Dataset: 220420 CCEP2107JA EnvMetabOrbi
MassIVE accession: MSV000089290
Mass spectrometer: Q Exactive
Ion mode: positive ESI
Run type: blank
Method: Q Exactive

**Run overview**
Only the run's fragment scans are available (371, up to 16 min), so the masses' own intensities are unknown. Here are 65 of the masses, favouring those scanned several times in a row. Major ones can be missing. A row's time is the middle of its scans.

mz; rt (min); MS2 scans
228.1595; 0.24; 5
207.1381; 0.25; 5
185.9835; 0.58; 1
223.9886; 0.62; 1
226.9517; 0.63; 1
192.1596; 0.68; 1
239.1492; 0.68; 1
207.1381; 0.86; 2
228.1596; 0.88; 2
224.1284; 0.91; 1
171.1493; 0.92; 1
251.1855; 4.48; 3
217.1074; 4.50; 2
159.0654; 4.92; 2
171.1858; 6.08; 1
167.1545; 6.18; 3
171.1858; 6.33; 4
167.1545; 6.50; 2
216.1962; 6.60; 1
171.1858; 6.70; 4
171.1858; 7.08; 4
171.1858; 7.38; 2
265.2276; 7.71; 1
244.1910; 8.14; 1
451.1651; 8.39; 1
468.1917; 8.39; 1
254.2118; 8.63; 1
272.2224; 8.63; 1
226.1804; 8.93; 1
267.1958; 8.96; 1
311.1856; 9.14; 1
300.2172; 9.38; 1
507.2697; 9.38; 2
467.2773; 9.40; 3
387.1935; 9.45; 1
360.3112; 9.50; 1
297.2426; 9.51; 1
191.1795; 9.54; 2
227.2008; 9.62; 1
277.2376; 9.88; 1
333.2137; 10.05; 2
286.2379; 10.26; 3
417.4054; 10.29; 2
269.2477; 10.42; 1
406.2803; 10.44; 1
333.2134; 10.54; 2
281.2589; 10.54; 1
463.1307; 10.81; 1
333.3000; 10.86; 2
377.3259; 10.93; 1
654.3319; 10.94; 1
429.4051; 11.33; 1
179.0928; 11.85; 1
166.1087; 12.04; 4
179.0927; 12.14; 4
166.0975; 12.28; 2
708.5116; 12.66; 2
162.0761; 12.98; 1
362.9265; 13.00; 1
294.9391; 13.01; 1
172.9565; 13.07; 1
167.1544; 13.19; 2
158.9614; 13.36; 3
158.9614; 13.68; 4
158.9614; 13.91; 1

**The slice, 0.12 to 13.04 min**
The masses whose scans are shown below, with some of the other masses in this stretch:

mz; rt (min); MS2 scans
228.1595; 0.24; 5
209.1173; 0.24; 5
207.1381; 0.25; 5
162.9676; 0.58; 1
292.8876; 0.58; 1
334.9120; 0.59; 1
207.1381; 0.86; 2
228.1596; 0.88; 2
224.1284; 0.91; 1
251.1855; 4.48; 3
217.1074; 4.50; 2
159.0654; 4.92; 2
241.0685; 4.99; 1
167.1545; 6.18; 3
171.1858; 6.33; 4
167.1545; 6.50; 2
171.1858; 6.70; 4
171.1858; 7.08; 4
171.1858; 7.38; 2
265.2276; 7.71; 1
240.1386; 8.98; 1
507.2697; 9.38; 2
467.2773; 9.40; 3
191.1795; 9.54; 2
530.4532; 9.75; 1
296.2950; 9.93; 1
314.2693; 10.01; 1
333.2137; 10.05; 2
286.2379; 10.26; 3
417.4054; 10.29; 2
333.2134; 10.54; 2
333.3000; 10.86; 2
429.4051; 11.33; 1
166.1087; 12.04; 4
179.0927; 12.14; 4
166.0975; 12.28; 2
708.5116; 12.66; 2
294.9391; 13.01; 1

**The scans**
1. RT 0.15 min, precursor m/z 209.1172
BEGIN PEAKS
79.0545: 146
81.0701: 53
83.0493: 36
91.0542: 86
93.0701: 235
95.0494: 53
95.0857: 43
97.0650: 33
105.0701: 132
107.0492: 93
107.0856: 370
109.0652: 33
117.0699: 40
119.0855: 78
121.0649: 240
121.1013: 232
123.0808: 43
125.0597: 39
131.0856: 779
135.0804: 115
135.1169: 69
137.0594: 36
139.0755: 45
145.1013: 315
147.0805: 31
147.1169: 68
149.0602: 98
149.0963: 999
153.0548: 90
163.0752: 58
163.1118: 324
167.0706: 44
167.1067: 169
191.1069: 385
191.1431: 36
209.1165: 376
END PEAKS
Tentatively 12-hydroxyjasmonic acid, O=C(O)CC1CCC(=O)C1CC=CCCO or a related isomer (C12H18O4, [M+H-H2O]+). Estimated probability 0.64.
Peaks:
  79.0545 C6H7+
  81.0701 C6H9+
  91.0542 C7H7+
  93.0701 C7H9+
  95.0494 C6H7O+
  95.0857 C7H11+
  105.0701 C8H9+
  107.0492 C7H7O+
  107.0856 C8H11+
  117.0699 C9H9+
  119.0855 C9H11+
  121.0649 C8H9O+
  121.1013 C9H13+
  123.0808 C8H11O+
  131.0856 C10H11+
  135.0804 C9H11O+
  135.1169 C10H15+
  139.0755 C8H11O2+
  145.1013 C11H13+
  147.1169 C11H15+
  149.0602 C9H9O2+
  149.0963 C10H13O+
  153.0548 C8H9O3+
  163.0752 C10H11O2+
  163.1118 C11H15O+
  167.0706 C9H11O3+
  167.1067 C10H15O2+
  191.1069 C12H15O2+
  209.1165 C12H17O3+ (precursor)
Possible structures for C12H18O4 [M+H-H2O]+ (probability):
  11% 12-hydroxyjasmonic acid, O=C(O)CC1CCC(=O)C1CC=CCCO
  6% 4'-hydroxyjasmonic acid, CC(O)C=CCC1C(=O)CCC1CC(=O)O
  83% other

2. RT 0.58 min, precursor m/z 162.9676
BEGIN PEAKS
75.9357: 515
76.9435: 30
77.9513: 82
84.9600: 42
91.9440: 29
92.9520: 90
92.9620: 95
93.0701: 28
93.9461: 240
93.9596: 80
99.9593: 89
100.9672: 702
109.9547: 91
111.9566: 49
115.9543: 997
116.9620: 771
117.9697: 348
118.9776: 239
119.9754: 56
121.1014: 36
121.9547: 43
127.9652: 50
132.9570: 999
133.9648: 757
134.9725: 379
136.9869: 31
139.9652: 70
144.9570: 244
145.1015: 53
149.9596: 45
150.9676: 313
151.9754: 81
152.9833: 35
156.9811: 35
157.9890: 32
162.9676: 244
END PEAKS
Reads as inorganic or metal-containing ion. Estimated probability 0.80.

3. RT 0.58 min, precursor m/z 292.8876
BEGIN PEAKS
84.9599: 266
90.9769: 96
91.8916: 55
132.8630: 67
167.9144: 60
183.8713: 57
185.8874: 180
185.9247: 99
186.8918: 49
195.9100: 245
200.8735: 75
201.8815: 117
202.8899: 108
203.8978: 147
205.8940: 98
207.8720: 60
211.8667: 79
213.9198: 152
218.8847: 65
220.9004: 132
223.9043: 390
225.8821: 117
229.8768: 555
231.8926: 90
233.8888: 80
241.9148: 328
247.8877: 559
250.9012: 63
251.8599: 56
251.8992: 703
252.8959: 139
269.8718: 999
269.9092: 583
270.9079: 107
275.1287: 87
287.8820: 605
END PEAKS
Reads as inorganic or metal-containing ion. Estimated probability 0.80.

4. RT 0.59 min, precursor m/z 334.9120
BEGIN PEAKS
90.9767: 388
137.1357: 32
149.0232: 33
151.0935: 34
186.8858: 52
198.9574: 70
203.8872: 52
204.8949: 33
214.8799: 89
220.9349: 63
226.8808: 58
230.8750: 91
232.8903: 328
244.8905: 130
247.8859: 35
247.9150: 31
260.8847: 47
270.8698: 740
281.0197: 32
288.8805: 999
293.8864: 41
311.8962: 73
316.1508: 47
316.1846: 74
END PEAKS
Reads as inorganic or metal-containing ion. Estimated probability 0.80.

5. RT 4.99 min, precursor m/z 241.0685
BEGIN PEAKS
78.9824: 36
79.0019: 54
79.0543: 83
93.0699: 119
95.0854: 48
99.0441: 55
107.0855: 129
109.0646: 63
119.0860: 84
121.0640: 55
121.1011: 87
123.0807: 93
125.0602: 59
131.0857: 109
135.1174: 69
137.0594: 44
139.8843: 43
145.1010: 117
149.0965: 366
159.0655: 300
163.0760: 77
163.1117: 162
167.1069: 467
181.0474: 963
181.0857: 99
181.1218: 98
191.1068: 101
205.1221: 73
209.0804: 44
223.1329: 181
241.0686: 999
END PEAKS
Ion formula probably C9H14NaO6+.

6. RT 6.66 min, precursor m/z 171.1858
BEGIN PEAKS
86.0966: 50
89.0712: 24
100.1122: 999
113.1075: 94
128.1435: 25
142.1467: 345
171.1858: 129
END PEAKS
C10H23N2+; most likely C10H22N2 as [M+H]+. No structure assigned. Estimated probability 0.87.
Peaks:
  86.0966 C5H12N+
  100.1122 C6H14N+
  113.1075 C6H13N2+
  171.1858 C10H23N2+ (precursor)
Possible structures for C10H22N2 [M+H]+ (probability):
  17% N,N,N',N'-tetraethylethene-1,2-diamine, CCN(C=CN(CC)CC)CC
  83% other

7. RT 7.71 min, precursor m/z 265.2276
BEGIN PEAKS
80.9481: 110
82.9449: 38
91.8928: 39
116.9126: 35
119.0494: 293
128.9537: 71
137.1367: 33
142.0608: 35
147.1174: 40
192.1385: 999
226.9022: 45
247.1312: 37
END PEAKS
Tentative formulas, best first: C16H29N2O+, score 0.63. If right, neutral C16H28N2O, [M+H]+. Assuming C16H29N2O+: assigned ions: 192.1385 C12H18NO+, 119.0494 C8H7O+. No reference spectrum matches.

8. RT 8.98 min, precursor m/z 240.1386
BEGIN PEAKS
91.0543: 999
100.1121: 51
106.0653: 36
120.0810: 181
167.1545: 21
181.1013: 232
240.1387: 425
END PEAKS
[M+H]+ of C16H17NO; best candidate, uncertain: N,N-dibenzylacetamide, CC(=O)N(Cc1ccccc1)Cc1ccccc1. Estimated probability 0.59. Class: Benzene and substituted derivatives.
Peaks:
  91.0543 C7H7+
  120.0810 C8H10N+
  181.1013 C14H13+
  240.1387 C16H18NO+ (precursor)
Possible structures for C16H17NO [M+H]+ (probability):
  59% N,N-dibenzylacetamide, CC(=O)N(Cc1ccccc1)Cc1ccccc1
  41% other

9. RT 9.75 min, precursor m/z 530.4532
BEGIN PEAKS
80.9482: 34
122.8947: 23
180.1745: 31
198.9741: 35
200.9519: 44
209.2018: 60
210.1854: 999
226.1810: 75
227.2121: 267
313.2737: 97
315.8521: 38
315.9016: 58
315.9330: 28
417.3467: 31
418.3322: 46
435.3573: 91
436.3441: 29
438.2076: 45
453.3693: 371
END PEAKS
Tentative formulas, best first: C29H60N3O5+, score 0.19. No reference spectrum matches.

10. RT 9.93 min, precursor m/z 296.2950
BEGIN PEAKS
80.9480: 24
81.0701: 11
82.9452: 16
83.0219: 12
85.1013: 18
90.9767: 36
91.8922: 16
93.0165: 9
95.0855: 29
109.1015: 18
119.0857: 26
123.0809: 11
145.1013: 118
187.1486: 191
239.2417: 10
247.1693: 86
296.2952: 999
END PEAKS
Ion formula probably C19H38NO+. This spectrum alone may not be enough to confirm it.

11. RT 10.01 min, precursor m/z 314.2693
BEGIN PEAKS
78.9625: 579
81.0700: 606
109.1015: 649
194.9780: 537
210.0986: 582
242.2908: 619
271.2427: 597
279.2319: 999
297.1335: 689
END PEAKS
The ion is C18H36NO3+.

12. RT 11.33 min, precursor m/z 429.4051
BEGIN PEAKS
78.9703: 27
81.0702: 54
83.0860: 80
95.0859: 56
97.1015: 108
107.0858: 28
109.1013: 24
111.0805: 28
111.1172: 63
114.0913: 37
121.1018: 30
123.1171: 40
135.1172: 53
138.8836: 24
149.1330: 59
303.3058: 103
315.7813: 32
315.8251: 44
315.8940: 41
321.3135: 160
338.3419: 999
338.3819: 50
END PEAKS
Ion formula probably C25H53N2O3+. Estimated probability 0.78.
Peaks:
  81.0702 C6H9+
  83.0860 C6H11+
  95.0859 C7H11+
  97.1015 C7H13+
  111.1172 C8H15+
  135.1172 C10H15+
  149.1330 C11H17+
  303.3058 C22H39+
  338.3419 C22H44NO+

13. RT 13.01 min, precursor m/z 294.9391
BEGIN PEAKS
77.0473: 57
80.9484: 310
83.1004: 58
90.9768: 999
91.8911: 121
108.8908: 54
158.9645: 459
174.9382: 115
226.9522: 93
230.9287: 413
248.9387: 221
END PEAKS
Reads as salt cluster ion. Estimated probability 0.80.

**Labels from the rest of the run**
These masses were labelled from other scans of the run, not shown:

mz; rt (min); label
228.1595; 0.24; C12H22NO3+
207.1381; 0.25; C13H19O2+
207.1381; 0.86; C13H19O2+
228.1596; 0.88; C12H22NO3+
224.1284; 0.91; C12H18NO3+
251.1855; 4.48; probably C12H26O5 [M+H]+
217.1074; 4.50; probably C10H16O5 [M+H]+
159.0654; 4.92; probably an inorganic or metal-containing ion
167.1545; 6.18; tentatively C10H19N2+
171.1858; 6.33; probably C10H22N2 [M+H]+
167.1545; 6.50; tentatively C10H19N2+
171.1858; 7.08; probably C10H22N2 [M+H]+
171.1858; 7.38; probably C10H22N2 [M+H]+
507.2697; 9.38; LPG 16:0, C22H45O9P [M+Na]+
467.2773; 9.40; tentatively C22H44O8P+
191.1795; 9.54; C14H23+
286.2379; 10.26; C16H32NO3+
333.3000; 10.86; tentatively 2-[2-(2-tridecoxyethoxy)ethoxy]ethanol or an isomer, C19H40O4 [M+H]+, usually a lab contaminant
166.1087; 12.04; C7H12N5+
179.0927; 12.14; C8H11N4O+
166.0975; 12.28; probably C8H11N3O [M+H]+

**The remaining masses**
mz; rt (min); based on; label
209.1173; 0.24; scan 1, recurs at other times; tentatively 12-hydroxyjasmonic acid or an isomer, C12H18O4 [M+H-H2O]+ (perhaps background, or a peak's tail)
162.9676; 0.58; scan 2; probably an inorganic or metal-containing ion
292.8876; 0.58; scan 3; probably an inorganic or metal-containing ion
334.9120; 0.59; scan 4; probably an inorganic or metal-containing ion
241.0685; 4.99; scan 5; tentatively C9H14NaO6+
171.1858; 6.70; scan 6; probably C10H22N2 [M+H]+
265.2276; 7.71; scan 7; unknown
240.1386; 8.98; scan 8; tentatively N,N-dibenzylacetamide, C16H17NO [M+H]+
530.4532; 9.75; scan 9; unknown
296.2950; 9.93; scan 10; tentatively C19H38NO+
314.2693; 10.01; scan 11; probably C18H36NO3+
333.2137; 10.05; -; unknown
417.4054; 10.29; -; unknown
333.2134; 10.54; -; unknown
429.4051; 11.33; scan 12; tentatively C25H53N2O3+
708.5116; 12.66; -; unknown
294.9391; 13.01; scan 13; probably a salt cluster ion